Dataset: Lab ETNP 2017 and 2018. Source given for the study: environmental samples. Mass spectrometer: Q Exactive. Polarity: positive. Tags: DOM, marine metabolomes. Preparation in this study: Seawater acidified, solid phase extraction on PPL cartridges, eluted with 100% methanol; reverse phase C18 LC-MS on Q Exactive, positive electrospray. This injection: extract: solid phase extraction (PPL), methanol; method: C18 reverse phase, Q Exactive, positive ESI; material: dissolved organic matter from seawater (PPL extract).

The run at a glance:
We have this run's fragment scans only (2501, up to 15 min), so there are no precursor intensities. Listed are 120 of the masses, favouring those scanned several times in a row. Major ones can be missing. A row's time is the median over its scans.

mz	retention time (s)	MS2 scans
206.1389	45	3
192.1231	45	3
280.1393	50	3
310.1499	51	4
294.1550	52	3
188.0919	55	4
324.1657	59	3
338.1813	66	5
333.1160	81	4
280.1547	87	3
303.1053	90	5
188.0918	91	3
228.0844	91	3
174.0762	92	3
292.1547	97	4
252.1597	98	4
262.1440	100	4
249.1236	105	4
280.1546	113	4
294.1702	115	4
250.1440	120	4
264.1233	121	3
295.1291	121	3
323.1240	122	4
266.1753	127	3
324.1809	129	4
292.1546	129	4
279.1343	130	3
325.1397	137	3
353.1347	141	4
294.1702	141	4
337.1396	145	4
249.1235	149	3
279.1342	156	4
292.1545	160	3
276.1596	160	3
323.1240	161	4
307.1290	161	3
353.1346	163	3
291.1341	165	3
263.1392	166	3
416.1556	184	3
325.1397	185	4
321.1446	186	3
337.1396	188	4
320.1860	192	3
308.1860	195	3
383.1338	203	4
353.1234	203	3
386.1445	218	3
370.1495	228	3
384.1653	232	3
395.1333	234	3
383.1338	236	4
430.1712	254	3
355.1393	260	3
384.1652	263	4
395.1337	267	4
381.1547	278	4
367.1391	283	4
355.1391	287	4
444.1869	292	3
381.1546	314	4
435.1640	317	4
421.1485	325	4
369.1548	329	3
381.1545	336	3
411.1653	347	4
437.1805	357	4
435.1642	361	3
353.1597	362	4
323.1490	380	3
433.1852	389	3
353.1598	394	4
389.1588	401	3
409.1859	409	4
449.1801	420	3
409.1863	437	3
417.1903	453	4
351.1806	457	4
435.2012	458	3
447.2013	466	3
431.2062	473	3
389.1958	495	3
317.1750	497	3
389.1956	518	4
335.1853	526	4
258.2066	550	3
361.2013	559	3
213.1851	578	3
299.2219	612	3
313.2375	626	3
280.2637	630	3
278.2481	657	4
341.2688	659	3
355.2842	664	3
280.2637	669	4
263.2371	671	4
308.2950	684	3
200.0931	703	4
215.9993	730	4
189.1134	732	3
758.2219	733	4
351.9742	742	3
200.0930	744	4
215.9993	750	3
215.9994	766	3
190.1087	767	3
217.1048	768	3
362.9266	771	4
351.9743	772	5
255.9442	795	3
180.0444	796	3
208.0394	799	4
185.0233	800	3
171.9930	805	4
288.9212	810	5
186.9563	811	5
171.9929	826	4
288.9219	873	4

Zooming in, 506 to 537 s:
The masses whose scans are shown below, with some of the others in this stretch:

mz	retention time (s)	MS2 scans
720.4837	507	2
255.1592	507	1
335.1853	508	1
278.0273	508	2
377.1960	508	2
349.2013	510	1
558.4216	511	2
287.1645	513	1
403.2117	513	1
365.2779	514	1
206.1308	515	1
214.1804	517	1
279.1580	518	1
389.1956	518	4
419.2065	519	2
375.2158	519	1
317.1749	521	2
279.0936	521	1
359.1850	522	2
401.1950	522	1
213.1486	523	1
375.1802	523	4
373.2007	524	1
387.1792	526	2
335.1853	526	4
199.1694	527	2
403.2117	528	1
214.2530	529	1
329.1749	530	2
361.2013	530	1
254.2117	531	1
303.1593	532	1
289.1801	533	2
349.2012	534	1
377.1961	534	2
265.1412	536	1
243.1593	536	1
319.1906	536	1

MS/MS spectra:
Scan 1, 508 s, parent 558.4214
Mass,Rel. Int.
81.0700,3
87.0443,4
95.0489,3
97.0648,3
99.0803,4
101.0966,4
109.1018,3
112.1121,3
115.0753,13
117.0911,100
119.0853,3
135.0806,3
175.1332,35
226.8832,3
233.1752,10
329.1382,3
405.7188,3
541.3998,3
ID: [M+NH4]+ of C27H56O10; best candidate, uncertain: PPG (9), CC(O)COC(C)COC(C)COC(C)COC(C)COC(C)COC(C)COC(C)COC(C)CO. Estimated probability 0.66. Class: Organooxygen compounds.
Chance of each structure for C27H56O10 [M+NH4]+:
  0.66 PPG (9), CC(O)COC(C)COC(C)COC(C)COC(C)COC(C)COC(C)COC(C)COC(C)CO
  0.34 not listed
Annotated peaks:
  233.1752 C12H25O4+
  175.1332 C9H19O3+
  117.0911 C6H13O2+
  115.0753 C6H11O2+
  87.0443 C4H7O2+

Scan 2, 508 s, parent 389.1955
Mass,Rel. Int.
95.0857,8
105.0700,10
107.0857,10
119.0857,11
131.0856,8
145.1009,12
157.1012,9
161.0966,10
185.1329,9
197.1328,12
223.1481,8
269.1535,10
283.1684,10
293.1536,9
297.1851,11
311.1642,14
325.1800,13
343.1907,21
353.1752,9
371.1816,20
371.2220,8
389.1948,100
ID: C22H29O6+; most likely C22H28O6 as [M+H]+. No structure assigned. Estimated probability 0.84.
Chance of each structure for C22H28O6 [M+H]+:
  0.45 Quassin, COC1=CC(C)C2CC3OC(=O)CC4C(C)=C(OC)C(=O)C(C2(C)C1=O)C34C
  0.13 COC1=CC(C)C2CC3OC(=O)C=C4C(C)C5OCOC5C(C43C)C2(C)C1=O
  0.06 COC(=O)C1CC(C)C(=O)C2C1(C)CCC1C(=O)OC(c3ccoc3)CC12C
  0.36 not listed
Annotated peaks:
  389.1948 C22H29O6+ precursor
  353.1752 C22H25O4+
  343.1907 C21H27O4+
  325.1800 C21H25O3+
  311.1642 C20H23O3+
  297.1851 C20H25O2+
  293.1536 C20H21O2+
  269.1535 C18H21O2+
  223.1481 C17H19+
  197.1328 C15H17+
  185.1329 C14H17+
  161.0966 C11H13O+
  157.1012 C12H13+
  145.1009 C11H13+
  131.0856 C10H11+
  119.0857 C9H11+
  107.0857 C8H11+
  105.0700 C8H9+
  95.0857 C7H11+

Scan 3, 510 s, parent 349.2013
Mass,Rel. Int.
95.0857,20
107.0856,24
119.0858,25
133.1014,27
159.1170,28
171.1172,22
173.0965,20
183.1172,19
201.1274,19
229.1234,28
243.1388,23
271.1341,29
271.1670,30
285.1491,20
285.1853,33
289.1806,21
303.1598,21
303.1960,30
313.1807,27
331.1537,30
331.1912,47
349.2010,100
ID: C20H29O5+; most likely C20H28O5 as [M+H]+. No structure assigned. Estimated probability 0.71.
Annotated peaks:
  349.2010 C20H29O5+ precursor
  331.1912 C20H27O4+
  313.1807 C20H25O3+
  303.1960 C19H27O3+
  303.1598 C18H23O4+
  289.1806 C18H25O3+
  285.1853 C19H25O2+
  285.1491 C18H21O3+
  271.1341 C17H19O3+
  243.1388 C16H19O2+
  229.1234 C15H17O2+
  201.1274 C14H17O+
  183.1172 C14H15+
  173.0965 C12H13O+
  171.1172 C13H15+
  159.1170 C12H15+
  133.1014 C10H13+
  119.0858 C9H11+
  107.0856 C8H11+
  95.0857 C7H11+

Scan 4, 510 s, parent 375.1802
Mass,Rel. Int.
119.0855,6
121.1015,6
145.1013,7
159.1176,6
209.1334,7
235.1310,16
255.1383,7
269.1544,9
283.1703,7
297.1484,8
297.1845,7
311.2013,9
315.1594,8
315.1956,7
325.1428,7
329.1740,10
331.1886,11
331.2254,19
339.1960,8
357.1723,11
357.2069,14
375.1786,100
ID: Ion formula probably C21H27O6+. Estimated probability 0.84.
Annotated peaks:
  375.1786 C21H27O6+ precursor
  315.1594 C19H23O4+
  297.1845 C20H25O2+
  297.1484 C19H21O3+
  283.1703 C19H23O2+
  269.1544 C18H21O2+
  255.1383 C17H19O2+
  209.1334 C16H17+
  159.1176 C12H15+
  145.1013 C11H13+
  121.1015 C9H13+
  119.0855 C9H11+

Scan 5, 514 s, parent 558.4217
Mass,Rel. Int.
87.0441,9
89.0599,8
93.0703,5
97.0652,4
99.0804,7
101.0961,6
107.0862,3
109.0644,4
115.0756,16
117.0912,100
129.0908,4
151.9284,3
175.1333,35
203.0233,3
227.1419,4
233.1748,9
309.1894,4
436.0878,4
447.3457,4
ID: [M+NH4]+ of C27H56O10; best candidate, uncertain: PPG (9), CC(O)COC(C)COC(C)COC(C)COC(C)COC(C)COC(C)COC(C)COC(C)CO. Estimated probability 0.65. Class: Organooxygen compounds.
Chance of each structure for C27H56O10 [M+NH4]+:
  0.65 PPG (9), CC(O)COC(C)COC(C)COC(C)COC(C)COC(C)COC(C)COC(C)COC(C)CO
  0.35 not listed
Annotated peaks:
  233.1748 C12H25O4+
  175.1333 C9H19O3+
  117.0912 C6H13O2+
  115.0756 C6H11O2+
  101.0961 C6H13O+
  99.0804 C6H11O+
  93.0703 C7H9+
  89.0599 C4H9O2+
  87.0441 C4H7O2+

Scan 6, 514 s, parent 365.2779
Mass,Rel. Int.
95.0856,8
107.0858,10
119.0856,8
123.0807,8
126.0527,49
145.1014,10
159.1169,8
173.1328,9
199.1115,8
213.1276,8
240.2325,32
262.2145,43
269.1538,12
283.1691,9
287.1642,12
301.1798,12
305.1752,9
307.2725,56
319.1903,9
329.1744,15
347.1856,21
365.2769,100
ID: [M+Na]+ of C19H38N2O3; a weak lead is Lauramidopropyl betaine, CCCCCCCCCCCC(=O)NCCC[N+](C)(C)CC(=O)[O-] or something close to it. This scan alone may not settle the call. Estimated probability 0.57.
Annotated peaks:
  365.2769 C19H38N2NaO3+ precursor
  307.2725 C17H36N2NaO+
  262.2145 C15H29NNaO+
  240.2325 C15H30NO+
  173.1328 C13H17+
  159.1169 C12H15+
  145.1014 C11H13+
  126.0527 C4H9NNaO2+
  123.0807 C8H11O+
  119.0856 C9H11+
  107.0858 C8H11+
  95.0856 C7H11+

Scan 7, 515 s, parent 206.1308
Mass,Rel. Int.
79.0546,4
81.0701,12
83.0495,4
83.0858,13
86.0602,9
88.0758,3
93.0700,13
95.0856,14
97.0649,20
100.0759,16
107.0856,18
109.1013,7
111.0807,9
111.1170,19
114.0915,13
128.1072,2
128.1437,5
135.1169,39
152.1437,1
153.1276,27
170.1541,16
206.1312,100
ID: Ion formula probably C10H21ClNO+. Estimated probability 0.80.
Annotated peaks:
  206.1312 C10H21ClNO+ precursor
  170.1541 C10H20NO+
  128.1437 C8H18N+
  128.1072 C7H14NO+
  114.0915 C6H12NO+
  111.1170 C8H15+
  111.0807 C7H11O+
  109.1013 C8H13+
  107.0856 C8H11+
  100.0759 C5H10NO+
  97.0649 C6H9O+
  95.0856 C7H11+
  93.0700 C7H9+
  88.0758 C4H10NO+
  86.0602 C4H8NO+
  83.0858 C6H11+
  83.0495 C5H7O+
  81.0701 C6H9+
  79.0546 C6H7+

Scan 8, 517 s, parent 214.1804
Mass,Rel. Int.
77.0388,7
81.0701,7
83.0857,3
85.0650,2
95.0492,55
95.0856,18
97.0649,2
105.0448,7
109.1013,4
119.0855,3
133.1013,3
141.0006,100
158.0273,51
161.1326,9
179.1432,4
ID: Composition C12H24NO2+; not identified further. Much of the strong signal is not assigned to this ion.

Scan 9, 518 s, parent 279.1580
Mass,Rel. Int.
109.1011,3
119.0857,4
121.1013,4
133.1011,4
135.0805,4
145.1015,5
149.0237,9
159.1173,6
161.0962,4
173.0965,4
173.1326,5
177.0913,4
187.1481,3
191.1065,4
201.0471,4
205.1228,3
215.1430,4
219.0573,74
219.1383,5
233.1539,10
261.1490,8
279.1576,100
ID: By mass alone: 173.1326 C13H17+, 159.1173 C12H15+, 145.1015 C11H13+, 135.0805 C9H11O+, 133.1011 C10H13+, 121.1013 C9H13+, 119.0857 C9H11+. No formula scored well. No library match.

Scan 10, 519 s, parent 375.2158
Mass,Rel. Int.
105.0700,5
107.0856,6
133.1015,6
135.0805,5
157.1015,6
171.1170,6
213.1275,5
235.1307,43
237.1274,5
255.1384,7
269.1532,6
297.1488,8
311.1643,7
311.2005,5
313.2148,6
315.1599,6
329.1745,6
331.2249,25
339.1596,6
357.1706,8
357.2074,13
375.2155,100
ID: Composition C22H31O5+; not identified further. This scan alone may not settle the call. Estimated probability 0.97.
Annotated peaks:
  375.2155 C22H31O5+ precursor
  357.2074 C22H29O4+
  329.1745 C20H25O4+
  315.1599 C19H23O4+
  311.2005 C21H27O2+
  311.1643 C20H23O3+
  297.1488 C19H21O3+
  269.1532 C18H21O2+
  255.1384 C17H19O2+
  213.1275 C15H17O+
  171.1170 C13H15+
  157.1015 C12H13+
  135.0805 C9H11O+
  133.1015 C10H13+
  107.0856 C8H11+
  105.0700 C8H9+

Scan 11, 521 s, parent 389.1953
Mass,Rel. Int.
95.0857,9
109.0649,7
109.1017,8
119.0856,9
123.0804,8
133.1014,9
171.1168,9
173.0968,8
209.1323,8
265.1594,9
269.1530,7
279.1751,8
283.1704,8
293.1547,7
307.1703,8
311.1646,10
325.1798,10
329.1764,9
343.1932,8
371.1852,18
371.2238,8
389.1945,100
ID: C22H29O6+; most likely C22H28O6 as [M+H]+. No structure assigned. Estimated probability 0.76.
Annotated peaks:
  389.1945 C22H29O6+ precursor
  371.1852 C22H27O5+
  325.1798 C21H25O3+
  311.1646 C20H23O3+
  307.1703 C21H23O2+
  293.1547 C20H21O2+
  283.1704 C19H23O2+
  279.1751 C20H23O+
  269.1530 C18H21O2+
  265.1594 C19H21O+
  209.1323 C16H17+
  173.0968 C12H13O+
  171.1168 C13H15+
  133.1014 C10H13+
  123.0804 C8H11O+
  119.0856 C9H11+
  109.1017 C8H13+
  109.0649 C7H9O+
  95.0857 C7H11+

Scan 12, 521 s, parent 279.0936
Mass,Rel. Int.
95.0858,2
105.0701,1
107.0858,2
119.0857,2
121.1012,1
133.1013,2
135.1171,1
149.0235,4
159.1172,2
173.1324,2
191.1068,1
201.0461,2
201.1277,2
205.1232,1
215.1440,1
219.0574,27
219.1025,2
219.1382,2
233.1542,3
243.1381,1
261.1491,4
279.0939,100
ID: Composition C18H16OP+; not identified further.

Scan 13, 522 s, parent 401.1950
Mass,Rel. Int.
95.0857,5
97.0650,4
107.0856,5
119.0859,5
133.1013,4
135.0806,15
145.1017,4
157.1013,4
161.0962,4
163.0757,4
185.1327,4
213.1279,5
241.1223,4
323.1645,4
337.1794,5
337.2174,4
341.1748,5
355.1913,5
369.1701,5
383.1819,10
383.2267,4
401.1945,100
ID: Ion formula probably C23H29O6+. This scan alone may not settle the call. Estimated probability 0.87.
Chance of each structure for C23H28O6 [M+H]+:
  0.34 CC12CCC(=O)C=C1CC(C(=O)O)C1C3CCC4(CCC(=O)O4)C3(C)CC3OC312
  0.10 CC12CC3OC34C(C3CC5(CC(=O)CCC54C)OC3=O)C1CCC21CCC(=O)O1
  0.06 CC12CCC(=O)C=C1C(O)C1C(=O)OC23CCC2(C)C(CCC24CCC(=O)O4)C13
  0.05 CC12CCC(=O)C=C1CC(C(=O)O)C1C2C(=O)CC2(C)C1CCC21CCC(=O)O1
  0.45 not listed
Annotated peaks:
  401.1945 C23H29O6+ precursor
  369.1701 C22H25O5+
  355.1913 C22H27O4+
  341.1748 C21H25O4+
  337.1794 C22H25O3+
  323.1645 C21H23O3+
  241.1223 C16H17O2+
  213.1279 C15H17O+
  185.1327 C14H17+
  163.0757 C10H11O2+
  161.0962 C11H13O+
  157.1013 C12H13+
  145.1017 C11H13+
  135.0806 C9H11O+
  133.1013 C10H13+
  119.0859 C9H11+
  107.0856 C8H11+
  97.0650 C6H9O+
  95.0857 C7H11+

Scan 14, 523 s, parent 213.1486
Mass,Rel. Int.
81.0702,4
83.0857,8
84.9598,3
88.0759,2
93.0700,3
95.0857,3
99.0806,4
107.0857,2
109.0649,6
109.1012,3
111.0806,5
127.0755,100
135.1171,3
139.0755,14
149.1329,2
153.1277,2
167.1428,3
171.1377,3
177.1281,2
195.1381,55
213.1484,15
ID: Composition C12H21O3+; not identified further. Estimated probability 1.00.
Annotated peaks:
  213.1484 C12H21O3+ precursor
  195.1381 C12H19O2+
  139.0755 C8H11O2+
  127.0755 C7H11O2+
  111.0806 C7H11O+
  109.0649 C7H9O+
  99.0806 C6H11O+
  83.0857 C6H11+
  81.0702 C6H9+

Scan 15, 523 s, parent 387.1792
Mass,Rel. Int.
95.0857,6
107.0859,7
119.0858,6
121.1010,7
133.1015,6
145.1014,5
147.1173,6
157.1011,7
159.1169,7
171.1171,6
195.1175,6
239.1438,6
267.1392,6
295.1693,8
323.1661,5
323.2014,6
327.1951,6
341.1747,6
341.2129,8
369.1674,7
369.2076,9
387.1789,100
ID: Ion formula probably C22H27O6+. This scan alone may not settle the call. Estimated probability 0.63.
Annotated peaks:
  387.1789 C22H27O6+ precursor
  341.1747 C21H25O4+
  295.1693 C20H23O2+
  267.1392 C18H19O2+
  239.1438 C17H19O+
  195.1175 C15H15+
  171.1171 C13H15+
  159.1169 C12H15+
  157.1011 C12H13+
  147.1173 C11H15+
  145.1014 C11H13+
  133.1015 C10H13+
  121.1010 C9H13+
  119.0858 C9H11+
  107.0859 C8H11+
  95.0857 C7H11+

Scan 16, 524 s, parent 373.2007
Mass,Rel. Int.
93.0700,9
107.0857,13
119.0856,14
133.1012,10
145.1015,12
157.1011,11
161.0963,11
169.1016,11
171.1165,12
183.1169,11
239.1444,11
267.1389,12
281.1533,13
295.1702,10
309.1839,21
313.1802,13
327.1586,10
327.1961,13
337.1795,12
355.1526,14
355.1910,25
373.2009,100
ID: Composition C22H29O5+; not identified further. Estimated probability 1.00.
Annotated peaks:
  373.2009 C22H29O5+ precursor
  355.1910 C22H27O4+
  337.1795 C22H25O3+
  327.1961 C21H27O3+
  327.1586 C20H23O4+
  313.1802 C20H25O3+
  295.1702 C20H23O2+
  281.1533 C19H21O2+
  267.1389 C18H19O2+
  183.1169 C14H15+
  171.1165 C13H15+
  169.1016 C13H13+
  161.0963 C11H13O+
  157.1011 C12H13+
  145.1015 C11H13+
  133.1012 C10H13+
  119.0856 C9H11+
  107.0857 C8H11+
  93.0700 C7H9+

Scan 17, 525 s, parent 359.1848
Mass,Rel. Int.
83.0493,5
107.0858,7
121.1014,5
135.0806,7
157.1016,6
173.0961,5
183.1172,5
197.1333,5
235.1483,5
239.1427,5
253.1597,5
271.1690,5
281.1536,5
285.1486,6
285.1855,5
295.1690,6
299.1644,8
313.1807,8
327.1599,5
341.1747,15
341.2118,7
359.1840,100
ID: Composition C21H27O5+; not identified further. Estimated probability 1.00.
Annotated peaks:
  359.1840 C21H27O5+ precursor
  341.1747 C21H25O4+
  327.1599 C20H23O4+
  313.1807 C20H25O3+
  299.1644 C19H23O3+
  295.1690 C20H23O2+
  285.1855 C19H25O2+
  285.1486 C18H21O3+
  281.1536 C19H21O2+
  271.1690 C18H23O2+
  253.1597 C18H21O+
  239.1427 C17H19O+
  235.1483 C18H19+
  197.1333 C15H17+
  183.1172 C14H15+
  173.0961 C12H13O+
  157.1016 C12H13+
  135.0806 C9H11O+
  121.1014 C9H13+
  107.0858 C8H11+
  83.0493 C5H7O+

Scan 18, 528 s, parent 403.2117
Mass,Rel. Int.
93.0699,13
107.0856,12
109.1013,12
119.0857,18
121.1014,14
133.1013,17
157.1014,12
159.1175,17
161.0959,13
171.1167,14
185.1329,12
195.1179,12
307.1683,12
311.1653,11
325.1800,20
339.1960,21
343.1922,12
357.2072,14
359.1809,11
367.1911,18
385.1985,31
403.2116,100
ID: Composition C23H31O6+; not identified further. Estimated probability 1.00.
Annotated peaks:
  403.2116 C23H31O6+ precursor
  367.1911 C23H27O4+
  357.2072 C22H29O4+
  339.1960 C22H27O3+
  325.1800 C21H25O3+
  311.1653 C20H23O3+
  195.1179 C15H15+
  185.1329 C14H17+
  171.1167 C13H15+
  161.0959 C11H13O+
  159.1175 C12H15+
  157.1014 C12H13+
  133.1013 C10H13+
  121.1014 C9H13+
  119.0857 C9H11+
  109.1013 C8H13+
  107.0856 C8H11+
  93.0699 C7H9+

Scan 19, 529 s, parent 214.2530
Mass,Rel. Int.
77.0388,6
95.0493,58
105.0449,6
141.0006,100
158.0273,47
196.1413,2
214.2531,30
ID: Ion formula probably C14H32N+. Much of the strong signal is not assigned to this ion.

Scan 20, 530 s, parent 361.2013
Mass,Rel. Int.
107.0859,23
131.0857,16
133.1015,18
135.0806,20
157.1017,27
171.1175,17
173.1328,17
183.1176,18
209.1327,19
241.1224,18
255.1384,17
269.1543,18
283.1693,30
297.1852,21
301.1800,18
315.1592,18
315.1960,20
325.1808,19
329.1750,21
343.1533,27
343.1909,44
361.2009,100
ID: Composition C21H29O5+; not identified further. Estimated probability 1.00.
Annotated peaks:
  361.2009 C21H29O5+ precursor
  343.1909 C21H27O4+
  329.1750 C20H25O4+
  325.1808 C21H25O3+
  315.1960 C20H27O3+
  315.1592 C19H23O4+
  301.1800 C19H25O3+
  297.1852 C20H25O2+
  283.1693 C19H23O2+
  269.1543 C18H21O2+
  255.1384 C17H19O2+
  241.1224 C16H17O2+
  209.1327 C16H17+
  183.1176 C14H15+
  173.1328 C13H17+
  171.1175 C13H15+
  157.1017 C12H13+
  135.0806 C9H11O+
  133.1015 C10H13+
  131.0857 C10H11+
  107.0859 C8H11+

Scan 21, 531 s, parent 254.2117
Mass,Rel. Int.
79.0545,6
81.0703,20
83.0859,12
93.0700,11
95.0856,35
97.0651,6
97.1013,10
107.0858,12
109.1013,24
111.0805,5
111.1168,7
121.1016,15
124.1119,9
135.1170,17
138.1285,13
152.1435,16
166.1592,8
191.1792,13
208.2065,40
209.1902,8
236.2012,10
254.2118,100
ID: Composition C15H28NO2+; not identified further. Estimated probability 0.99.
Annotated peaks:
  254.2118 C15H28NO2+ precursor
  236.2012 C15H26NO+
  209.1902 C14H25O+
  208.2065 C14H26N+
  191.1792 C14H23+
  166.1592 C11H20N+
  152.1435 C10H18N+
  138.1285 C9H16N+
  135.1170 C10H15+
  124.1119 C8H14N+
  121.1016 C9H13+
  111.1168 C8H15+
  111.0805 C7H11O+
  109.1013 C8H13+
  107.0858 C8H11+
  97.1013 C7H13+
  97.0651 C6H9O+
  95.0856 C7H11+
  93.0700 C7H9+
  83.0859 C6H11+
  81.0703 C6H9+
  79.0545 C6H7+

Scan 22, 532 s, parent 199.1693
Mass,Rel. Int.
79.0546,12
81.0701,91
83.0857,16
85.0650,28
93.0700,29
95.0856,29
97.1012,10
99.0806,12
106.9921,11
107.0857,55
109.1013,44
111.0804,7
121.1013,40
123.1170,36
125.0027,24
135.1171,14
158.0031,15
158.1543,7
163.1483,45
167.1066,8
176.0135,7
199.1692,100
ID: Composition C12H23O2+; not identified further. Estimated probability 1.00.
Annotated peaks:
  199.1692 C12H23O2+ precursor
  163.1483 C12H19+
  135.1171 C10H15+
  123.1170 C9H15+
  121.1013 C9H13+
  111.0804 C7H11O+
  109.1013 C8H13+
  107.0857 C8H11+
  99.0806 C6H11O+
  97.1012 C7H13+
  95.0856 C7H11+
  93.0700 C7H9+
  85.0650 C5H9O+
  83.0857 C6H11+
  81.0701 C6H9+
  79.0546 C6H7+

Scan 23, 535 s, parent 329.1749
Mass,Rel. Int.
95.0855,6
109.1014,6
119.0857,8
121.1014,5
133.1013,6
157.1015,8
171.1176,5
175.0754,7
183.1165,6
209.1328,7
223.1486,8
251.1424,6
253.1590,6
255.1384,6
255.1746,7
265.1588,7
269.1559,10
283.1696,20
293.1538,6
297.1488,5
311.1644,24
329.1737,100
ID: Composition C20H25O4+; not identified further. Estimated probability 1.00.
Annotated peaks:
  329.1737 C20H25O4+ precursor
  311.1644 C20H23O3+
  297.1488 C19H21O3+
  293.1538 C20H21O2+
  283.1696 C19H23O2+
  265.1588 C19H21O+
  255.1746 C18H23O+
  255.1384 C17H19O2+
  253.1590 C18H21O+
  251.1424 C18H19O+
  223.1486 C17H19+
  209.1328 C16H17+
  183.1165 C14H15+
  175.0754 C11H11O2+
  171.1176 C13H15+
  157.1015 C12H13+
  133.1013 C10H13+
  121.1014 C9H13+
  119.0857 C9H11+
  109.1014 C8H13+
  95.0855 C7H11+

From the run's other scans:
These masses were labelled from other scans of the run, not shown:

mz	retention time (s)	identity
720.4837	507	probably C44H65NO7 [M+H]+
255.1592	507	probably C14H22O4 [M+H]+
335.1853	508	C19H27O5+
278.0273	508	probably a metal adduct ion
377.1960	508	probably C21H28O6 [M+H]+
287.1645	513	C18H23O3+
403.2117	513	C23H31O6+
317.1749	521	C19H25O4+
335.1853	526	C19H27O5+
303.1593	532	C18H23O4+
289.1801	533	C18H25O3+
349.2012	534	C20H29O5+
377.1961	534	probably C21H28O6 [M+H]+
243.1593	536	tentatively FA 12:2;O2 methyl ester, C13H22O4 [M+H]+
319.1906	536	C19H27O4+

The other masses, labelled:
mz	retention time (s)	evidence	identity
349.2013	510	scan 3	probably C20H28O5 [M+H]+
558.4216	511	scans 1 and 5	tentatively PPG (9), C27H56O10 [M+NH4]+, usually a lab contaminant
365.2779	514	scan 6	tentatively Lauramidopropyl betaine or an isomer, C19H38N2O3 [M+Na]+, usually a lab contaminant
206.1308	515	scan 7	tentatively C10H21ClNO+
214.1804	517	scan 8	probably C12H24NO2+ (the spectrum may be mixed)
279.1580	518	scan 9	unknown
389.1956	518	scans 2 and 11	probably C22H28O6 [M+H]+
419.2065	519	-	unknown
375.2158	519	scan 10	probably C22H31O5+
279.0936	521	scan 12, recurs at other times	probably C18H16OP+ (perhaps background, or a peak's tail)
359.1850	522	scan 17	C21H27O5+
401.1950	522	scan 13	tentatively C23H29O6+
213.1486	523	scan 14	C12H21O3+
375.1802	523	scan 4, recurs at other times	tentatively C21H27O6+ (perhaps background, or a peak's tail)
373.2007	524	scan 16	C22H29O5+
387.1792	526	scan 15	tentatively C22H27O6+
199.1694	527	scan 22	C12H23O2+
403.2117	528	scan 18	C23H31O6+
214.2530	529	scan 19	tentatively C14H32N+ (the spectrum may be mixed)
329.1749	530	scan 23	C20H25O4+
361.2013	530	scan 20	C21H29O5+
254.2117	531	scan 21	C15H28NO2+
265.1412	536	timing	probably [M+Na]+ of the molecule that gives 243.1593 (tentatively FA 12:2;O2 methyl ester)

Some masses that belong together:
- At 536 s, 2 masses probably come from one molecule, tentatively FA 12:2;O2 methyl ester (C13H22O4): 243.1593 [M+H]+ and 265.1412 [M+Na]+.